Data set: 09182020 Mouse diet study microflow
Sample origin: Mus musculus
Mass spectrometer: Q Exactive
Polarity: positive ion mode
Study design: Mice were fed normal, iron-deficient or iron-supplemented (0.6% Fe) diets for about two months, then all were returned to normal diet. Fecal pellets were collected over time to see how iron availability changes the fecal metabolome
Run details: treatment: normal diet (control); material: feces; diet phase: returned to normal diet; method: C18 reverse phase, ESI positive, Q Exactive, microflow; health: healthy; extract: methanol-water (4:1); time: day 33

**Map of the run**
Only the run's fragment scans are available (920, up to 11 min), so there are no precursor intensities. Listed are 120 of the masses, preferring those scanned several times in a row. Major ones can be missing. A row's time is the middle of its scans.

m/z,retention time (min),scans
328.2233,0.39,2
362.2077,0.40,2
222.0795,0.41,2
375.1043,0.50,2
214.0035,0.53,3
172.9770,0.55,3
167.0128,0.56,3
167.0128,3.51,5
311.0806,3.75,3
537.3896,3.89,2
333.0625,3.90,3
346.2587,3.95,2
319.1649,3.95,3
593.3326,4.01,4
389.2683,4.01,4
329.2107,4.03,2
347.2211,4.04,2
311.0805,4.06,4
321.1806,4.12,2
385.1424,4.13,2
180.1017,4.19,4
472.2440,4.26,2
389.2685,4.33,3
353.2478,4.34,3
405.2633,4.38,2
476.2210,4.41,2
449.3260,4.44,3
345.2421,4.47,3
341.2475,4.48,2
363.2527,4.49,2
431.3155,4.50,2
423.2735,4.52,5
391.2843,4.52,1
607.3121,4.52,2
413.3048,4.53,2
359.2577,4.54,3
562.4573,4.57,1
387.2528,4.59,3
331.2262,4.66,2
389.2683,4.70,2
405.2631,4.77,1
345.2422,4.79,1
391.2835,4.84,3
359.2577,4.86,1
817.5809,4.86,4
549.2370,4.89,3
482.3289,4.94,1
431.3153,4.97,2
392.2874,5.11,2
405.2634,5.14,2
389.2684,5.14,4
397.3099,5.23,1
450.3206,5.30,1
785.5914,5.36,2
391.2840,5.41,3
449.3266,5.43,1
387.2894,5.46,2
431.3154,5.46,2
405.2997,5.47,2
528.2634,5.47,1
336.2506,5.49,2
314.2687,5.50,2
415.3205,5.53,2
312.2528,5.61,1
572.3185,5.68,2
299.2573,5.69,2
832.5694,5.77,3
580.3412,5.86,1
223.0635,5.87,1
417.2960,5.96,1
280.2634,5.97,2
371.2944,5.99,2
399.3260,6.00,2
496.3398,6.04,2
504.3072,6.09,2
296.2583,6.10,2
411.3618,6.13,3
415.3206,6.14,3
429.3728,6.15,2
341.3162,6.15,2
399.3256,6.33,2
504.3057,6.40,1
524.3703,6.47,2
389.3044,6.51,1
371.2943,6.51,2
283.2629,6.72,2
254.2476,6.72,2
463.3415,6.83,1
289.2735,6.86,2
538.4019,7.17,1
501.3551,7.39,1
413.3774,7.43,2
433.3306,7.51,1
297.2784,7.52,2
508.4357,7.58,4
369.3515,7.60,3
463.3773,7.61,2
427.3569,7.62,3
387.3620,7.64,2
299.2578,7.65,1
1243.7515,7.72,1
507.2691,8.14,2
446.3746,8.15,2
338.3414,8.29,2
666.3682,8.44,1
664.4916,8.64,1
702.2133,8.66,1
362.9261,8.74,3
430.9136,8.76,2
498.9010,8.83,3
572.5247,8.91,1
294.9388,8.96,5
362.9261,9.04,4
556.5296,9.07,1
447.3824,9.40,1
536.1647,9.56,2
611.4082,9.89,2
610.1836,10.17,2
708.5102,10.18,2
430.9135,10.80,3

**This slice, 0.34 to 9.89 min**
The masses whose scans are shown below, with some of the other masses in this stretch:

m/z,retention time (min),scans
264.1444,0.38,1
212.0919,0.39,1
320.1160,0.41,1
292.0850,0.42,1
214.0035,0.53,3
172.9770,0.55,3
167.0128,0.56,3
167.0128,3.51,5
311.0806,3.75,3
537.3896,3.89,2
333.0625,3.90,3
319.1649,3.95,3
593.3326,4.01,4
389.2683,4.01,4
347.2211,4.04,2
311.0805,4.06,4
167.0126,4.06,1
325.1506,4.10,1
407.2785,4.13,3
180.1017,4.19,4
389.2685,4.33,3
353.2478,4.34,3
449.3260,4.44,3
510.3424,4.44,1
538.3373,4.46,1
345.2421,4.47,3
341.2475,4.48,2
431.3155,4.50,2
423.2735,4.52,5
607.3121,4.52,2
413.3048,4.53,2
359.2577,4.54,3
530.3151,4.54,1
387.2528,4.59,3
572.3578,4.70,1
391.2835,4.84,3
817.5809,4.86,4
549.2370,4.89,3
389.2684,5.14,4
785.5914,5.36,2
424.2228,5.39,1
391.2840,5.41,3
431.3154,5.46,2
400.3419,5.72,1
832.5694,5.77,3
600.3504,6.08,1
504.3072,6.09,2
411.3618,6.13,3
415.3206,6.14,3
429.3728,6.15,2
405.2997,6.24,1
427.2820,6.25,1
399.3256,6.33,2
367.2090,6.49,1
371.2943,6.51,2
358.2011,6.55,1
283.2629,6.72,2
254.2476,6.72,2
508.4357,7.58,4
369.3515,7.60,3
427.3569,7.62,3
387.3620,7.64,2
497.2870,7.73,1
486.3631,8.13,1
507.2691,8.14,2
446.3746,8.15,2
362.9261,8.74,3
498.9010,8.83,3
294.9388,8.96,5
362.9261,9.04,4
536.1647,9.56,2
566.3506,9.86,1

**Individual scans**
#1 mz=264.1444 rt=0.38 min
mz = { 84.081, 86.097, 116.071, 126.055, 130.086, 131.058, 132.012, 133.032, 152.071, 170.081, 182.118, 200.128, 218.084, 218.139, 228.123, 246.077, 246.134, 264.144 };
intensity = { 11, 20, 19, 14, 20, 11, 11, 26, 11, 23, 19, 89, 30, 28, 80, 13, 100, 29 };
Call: C11H22NO6+; most likely C11H21NO6 as [M+H]+. No structure assigned. (p = 0.98). Likely class: Carboxylic acids and derivatives.
Chance of each structure for C11H21NO6 [M+H]+:
CC(C)CC(NCC(=O)C(O)C(O)CO)C(=O)O: 0.18
something else: 0.82

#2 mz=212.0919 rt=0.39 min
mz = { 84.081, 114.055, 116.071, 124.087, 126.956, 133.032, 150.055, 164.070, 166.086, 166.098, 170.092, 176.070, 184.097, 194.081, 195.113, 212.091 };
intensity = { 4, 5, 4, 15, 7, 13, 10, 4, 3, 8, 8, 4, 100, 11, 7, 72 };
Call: Ion formula C10H14NO4+; adduct and structure open. This ion alone may not settle the call. (p = 0.91)

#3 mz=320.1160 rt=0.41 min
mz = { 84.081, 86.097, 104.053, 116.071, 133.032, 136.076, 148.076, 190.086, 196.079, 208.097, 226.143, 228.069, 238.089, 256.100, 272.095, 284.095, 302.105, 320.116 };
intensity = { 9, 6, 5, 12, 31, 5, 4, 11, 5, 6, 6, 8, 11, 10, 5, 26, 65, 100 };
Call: Best formula C13H21NO6S as [M+H]+; not identified further.

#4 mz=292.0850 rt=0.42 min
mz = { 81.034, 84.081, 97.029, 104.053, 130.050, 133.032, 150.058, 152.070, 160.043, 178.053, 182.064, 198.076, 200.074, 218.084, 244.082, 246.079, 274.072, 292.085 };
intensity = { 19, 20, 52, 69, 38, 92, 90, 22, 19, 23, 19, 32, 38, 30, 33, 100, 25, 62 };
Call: C11H18NO6S+; most likely C11H17NO6S as [M+H]+. No structure assigned. (p = 0.86). Likely class: Carboxylic acids and derivatives.
Chance of each structure for C11H17NO6S [M+H]+:
CSCCC(NC(=O)C(=O)CCCC(=O)O)C(=O)O (in silico): 0.10
CSCCC(NC(=O)CCCC(=O)C(=O)O)C(=O)O (in silico): 0.08
something else: 0.82

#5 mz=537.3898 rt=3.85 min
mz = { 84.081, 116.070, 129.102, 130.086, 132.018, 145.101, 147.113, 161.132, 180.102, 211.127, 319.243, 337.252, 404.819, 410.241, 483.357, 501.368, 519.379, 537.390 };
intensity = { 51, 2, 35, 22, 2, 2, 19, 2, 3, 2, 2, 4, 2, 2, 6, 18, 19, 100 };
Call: C30H53N2O6+; most likely C30H52N2O6 as [M+H]+. No structure assigned. (p = 0.95). Likely class: Steroids and steroid derivatives.
Chance of each structure for C30H52N2O6 [M+H]+:
Lys-bMCA, CC(CCC(=O)NC(CCCCN)C(=O)O)C1CCC2C3C(O)C(O)C4CC(O)CCC4(C)C3CCC12C (in silico): 0.07
Lys-CA, CC(CCC(=O)NC(CCCCN)C(=O)O)C1CCC2C3C(O)CC4CC(O)CCC4(C)C3CC(O)C12C: 0.05
something else: 0.88

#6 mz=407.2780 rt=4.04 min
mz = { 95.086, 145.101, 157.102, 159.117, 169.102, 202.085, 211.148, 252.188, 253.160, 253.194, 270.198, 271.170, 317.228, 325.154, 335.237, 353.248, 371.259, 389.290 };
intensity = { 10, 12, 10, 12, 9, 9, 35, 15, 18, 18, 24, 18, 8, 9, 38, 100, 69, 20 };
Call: Ion formula C24H39O5+; adduct and structure open. (p = 0.97) Likely class: Steroids and steroid derivatives.

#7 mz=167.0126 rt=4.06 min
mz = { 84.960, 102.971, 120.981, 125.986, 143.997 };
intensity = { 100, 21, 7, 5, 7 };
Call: Probably not a sample metabolite as such: calcium adduct ion, CaC5H7N2O2+. (p = 0.89)

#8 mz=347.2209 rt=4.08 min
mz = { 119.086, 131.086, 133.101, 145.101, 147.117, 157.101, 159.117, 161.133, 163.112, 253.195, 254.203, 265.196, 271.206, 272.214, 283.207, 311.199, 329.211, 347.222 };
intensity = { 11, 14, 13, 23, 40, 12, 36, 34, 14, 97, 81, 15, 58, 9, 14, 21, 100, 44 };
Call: Ion formula C21H31O4+; adduct and structure open. (p = 0.99) Likely class: Steroids and steroid derivatives.

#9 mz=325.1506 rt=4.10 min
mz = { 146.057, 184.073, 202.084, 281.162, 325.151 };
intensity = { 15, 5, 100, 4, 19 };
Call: C17H22N2NaO3+; most likely C17H22N2O3 as [M+Na]+. No structure assigned. (p = 0.72)

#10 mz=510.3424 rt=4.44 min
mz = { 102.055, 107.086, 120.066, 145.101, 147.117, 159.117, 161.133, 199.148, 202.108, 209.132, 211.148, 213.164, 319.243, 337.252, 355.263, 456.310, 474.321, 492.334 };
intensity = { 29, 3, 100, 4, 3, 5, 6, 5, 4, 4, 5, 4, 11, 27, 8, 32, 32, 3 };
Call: C28H48NO7+; most likely C28H47NO7 as [M+H]+. No structure assigned. (p = 0.96). Likely class: Steroids and steroid derivatives.
Chance of each structure for C28H47NO7 [M+H]+:
Thr-bMCA, CC(O)C(NC(=O)CCC(C)C1CCC2C3C(O)C(O)C4CC(O)CCC4(C)C3CCC12C)C(=O)O (in silico): 0.04
Thr-CA, CC(O)C(NC(=O)CCC(C)C1CCC2C3C(O)CC4CC(O)CCC4(C)C3CC(O)C12C)C(=O)O: 0.03
CC(CCC(=O)NC(CCO)C(=O)O)C1CCC2C3C(O)C(O)C4CC(O)CCC4(C)C3CCC12C (in silico): 0.03
something else: 0.90

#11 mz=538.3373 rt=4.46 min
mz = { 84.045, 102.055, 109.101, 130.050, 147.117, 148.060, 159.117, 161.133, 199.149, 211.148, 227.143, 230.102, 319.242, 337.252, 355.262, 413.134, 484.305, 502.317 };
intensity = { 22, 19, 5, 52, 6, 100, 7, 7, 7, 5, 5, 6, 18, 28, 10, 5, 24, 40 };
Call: C29H48NO8+; most likely C29H47NO8 as [M+H]+. No structure assigned. (p = 0.96) Likely class: Steroids and steroid derivatives.

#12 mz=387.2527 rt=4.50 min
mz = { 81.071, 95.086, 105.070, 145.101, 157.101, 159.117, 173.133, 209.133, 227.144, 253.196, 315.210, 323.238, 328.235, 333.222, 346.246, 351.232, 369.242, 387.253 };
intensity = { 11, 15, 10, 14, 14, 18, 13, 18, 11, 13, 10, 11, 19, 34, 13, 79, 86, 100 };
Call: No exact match. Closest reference: 3-alpha-7-beta-12-keto, CC(CCC(=O)O)C1CCC2C3C(O)CC4CC(O)CCC4(C)C3CC(=O)C12C ([M+H-2H2O]+ 371.2581), shifted by +15.9949 (+O). Ion formula C24H35O4+. The formula is firmer than the structure.

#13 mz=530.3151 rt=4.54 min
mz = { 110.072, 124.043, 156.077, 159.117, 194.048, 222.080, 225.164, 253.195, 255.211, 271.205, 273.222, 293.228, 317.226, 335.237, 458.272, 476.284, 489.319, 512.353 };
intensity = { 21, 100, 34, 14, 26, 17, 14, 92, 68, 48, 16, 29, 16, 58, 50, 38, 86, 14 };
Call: C27H48NO7S+; most likely C27H47NO7S as [M+H]+. No structure assigned. (p = 0.90) Likely class: Steroids and steroid derivatives.

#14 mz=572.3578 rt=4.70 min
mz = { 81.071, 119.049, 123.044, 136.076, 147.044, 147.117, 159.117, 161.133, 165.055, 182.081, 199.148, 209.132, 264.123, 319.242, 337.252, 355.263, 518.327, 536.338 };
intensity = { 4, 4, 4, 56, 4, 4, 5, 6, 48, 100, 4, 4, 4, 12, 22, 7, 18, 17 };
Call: C33H50NO7+; most likely C33H49NO7 as [M+H]+. No structure assigned. (p = 0.96) Likely class: Steroids and steroid derivatives.

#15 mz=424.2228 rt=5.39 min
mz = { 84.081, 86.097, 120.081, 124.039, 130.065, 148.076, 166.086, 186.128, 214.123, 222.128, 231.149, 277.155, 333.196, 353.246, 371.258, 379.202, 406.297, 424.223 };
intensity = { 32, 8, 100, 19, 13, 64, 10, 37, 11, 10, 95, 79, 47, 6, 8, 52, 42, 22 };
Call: C24H30N3O4+; most likely C24H29N3O4 as [M+H]+. No structure assigned. (p = 0.77) Likely class: Carboxylic acids and derivatives.

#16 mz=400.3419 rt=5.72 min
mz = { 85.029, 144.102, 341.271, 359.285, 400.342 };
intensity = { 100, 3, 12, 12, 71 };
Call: CAR 16:0, C23H45NO4, [M+H]+; acylcarnitine by its class-specific fragments.

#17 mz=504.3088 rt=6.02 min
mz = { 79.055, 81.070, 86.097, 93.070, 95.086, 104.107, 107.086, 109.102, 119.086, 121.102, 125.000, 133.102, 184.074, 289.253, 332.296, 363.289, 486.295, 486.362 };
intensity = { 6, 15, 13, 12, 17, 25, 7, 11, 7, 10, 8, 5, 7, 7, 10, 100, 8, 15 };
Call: Ion formula C25H47NO7P+; adduct and structure open. (p = 0.99) Likely class: Glycerophospholipids.

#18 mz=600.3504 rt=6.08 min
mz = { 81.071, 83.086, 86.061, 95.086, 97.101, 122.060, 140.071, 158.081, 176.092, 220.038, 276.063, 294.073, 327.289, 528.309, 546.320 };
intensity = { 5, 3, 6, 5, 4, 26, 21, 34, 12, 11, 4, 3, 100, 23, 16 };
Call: Candidate ion formulas, none certain: C27H55NO11P+ 0.51; C32H51NNaO8+ 0.13. Mass differences fit 3 H2O to 546.320. Fragments with one fitting formula: 158.081 C7H12NO3+, 140.071 C7H10NO2+, 122.060 C7H8NO+, 95.086 C7H11+, 86.061 C4H8NO+.

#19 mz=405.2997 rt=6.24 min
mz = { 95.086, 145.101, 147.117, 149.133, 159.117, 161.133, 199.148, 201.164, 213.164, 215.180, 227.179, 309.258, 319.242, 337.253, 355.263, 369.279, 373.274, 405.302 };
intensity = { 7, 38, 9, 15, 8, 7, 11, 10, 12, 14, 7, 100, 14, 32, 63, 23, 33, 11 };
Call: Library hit: methyl (3alpha)-3-hydroxy-12-oxocholan-24-oate; C25H40O4; [M+H]+; COC(=O)CCC(C)C1CCC2C3CCC4CC(O)CCC4(C)C3CC(=O)C12C. Class: Steroids and steroid derivatives.

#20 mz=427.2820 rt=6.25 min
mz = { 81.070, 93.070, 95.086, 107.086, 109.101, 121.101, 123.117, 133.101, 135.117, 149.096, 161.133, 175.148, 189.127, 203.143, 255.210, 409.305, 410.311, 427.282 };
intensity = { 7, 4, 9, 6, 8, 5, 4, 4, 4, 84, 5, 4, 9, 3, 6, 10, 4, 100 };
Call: Comes out with scan 19, and the two masses fit one molecule, C25H40O4, as [M+H]+ there and [M+Na]+ here. [M+Na]+ of C25H40O4: methyl (3alpha)-3-hydroxy-12-oxocholan-24-oate, COC(=O)CCC(C)C1CCC2C3CCC4CC(O)CCC4(C)C3CC(=O)C12C, or an isomer much like it. (p = 0.91) Likely class: Steroids and steroid derivatives. This ion alone may not settle the call.

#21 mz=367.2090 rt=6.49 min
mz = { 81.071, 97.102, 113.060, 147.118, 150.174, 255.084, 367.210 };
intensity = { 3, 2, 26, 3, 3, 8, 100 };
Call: Tentative composition C18H32NaO6+. (p = 0.89)

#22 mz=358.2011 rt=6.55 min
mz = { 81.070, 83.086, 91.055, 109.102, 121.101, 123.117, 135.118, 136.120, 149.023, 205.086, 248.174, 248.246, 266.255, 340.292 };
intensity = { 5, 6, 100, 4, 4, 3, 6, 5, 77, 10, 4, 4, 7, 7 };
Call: Ion formula C21H28NO4+; adduct and structure open. (p = 1.00) Likely class: Benzene and substituted derivatives.

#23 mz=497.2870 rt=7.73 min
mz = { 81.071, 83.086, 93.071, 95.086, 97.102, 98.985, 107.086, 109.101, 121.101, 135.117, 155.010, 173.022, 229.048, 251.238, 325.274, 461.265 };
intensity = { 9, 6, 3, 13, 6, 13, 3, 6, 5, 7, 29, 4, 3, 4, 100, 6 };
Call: C23H46O9P+; most likely C23H45O9P as [M+H]+. No structure assigned. (p = 0.97) Likely class: Glycerophospholipids.

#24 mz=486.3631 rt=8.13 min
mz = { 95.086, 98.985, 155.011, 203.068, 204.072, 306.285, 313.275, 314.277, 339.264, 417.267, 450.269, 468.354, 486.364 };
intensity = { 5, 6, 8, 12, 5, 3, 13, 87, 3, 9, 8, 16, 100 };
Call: Tentative composition C29H50NaO4+. What was isolated is the M+1 isotope of that ion.

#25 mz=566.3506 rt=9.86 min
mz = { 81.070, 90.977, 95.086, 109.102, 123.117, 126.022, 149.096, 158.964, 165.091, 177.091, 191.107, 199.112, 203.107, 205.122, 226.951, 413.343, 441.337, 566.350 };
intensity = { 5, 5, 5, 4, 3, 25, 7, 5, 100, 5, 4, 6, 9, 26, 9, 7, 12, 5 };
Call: Tentative composition C31H52NO6S+. (p = 0.80)

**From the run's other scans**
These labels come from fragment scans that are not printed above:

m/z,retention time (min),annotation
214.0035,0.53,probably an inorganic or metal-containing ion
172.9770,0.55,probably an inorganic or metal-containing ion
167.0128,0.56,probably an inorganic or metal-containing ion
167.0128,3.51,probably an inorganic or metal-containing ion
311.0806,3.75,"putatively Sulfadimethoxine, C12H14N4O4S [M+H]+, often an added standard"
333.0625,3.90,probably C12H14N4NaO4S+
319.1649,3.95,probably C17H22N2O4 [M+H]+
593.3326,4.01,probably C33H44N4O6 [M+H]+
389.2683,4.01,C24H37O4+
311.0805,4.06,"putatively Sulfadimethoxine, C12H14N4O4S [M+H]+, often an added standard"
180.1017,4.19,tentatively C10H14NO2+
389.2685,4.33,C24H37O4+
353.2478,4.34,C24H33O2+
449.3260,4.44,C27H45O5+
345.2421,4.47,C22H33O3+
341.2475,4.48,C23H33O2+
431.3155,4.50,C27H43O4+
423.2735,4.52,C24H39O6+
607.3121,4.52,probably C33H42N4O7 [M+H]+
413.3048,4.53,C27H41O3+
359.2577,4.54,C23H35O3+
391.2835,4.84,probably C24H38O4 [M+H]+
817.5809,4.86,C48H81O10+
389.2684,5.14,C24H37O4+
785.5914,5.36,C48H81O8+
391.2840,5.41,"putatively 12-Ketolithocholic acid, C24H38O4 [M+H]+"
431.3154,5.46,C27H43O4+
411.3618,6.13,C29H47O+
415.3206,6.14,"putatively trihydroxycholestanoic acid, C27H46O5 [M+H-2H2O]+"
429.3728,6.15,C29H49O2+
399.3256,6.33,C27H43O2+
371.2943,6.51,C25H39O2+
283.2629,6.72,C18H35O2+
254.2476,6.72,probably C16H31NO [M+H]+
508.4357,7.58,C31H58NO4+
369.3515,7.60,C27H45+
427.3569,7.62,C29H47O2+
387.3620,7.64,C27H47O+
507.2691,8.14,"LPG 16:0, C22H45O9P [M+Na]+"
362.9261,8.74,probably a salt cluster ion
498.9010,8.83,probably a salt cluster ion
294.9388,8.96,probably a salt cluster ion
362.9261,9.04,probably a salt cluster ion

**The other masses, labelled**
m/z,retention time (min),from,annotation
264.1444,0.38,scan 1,probably C11H21NO6 [M+H]+
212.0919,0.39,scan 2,probably C10H14NO4+
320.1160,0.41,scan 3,probably C13H21NO6S [M+H]+
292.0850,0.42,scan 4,probably C11H17NO6S [M+H]+
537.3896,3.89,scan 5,probably C30H52N2O6 [M+H]+
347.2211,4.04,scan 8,C21H31O4+
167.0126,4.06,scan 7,probably a calcium adduct ion
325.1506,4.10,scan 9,probably C17H22N2O3 [M+Na]+
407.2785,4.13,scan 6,C24H39O5+
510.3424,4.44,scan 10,probably C28H47NO7 [M+H]+
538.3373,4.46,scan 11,probably C29H47NO8 [M+H]+
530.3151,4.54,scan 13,probably C27H47NO7S [M+H]+
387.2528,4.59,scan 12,C24H35O4+
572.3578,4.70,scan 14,probably C33H49NO7 [M+H]+
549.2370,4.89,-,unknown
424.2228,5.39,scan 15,probably C24H29N3O4 [M+H]+
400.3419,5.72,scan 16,"CAR 16:0, C23H45NO4 [M+H]+"
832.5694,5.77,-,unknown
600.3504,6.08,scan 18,unknown
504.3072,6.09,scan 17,C25H47NO7P+
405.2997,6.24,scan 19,"putatively methyl (3alpha)-3-hydroxy-12-oxocholan-24-oate, C25H40O4 [M+H]+"
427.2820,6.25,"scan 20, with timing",probably [M+Na]+ of the molecule that gives 405.2997 (C25H40O4)
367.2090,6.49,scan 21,tentatively C18H32NaO6+
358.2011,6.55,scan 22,C21H28NO4+
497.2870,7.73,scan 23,probably C23H45O9P [M+H]+
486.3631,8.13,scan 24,perhaps an isotope peak of C29H50NaO4+
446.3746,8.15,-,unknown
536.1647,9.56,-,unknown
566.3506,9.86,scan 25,tentatively C31H52NO6S+

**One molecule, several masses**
- At 6.24 min, 2 masses probably come from one molecule, putatively methyl (3alpha)-3-hydroxy-12-oxocholan-24-oate (C25H40O4): 405.2997 [M+H]+ and 427.2820 [M+Na]+.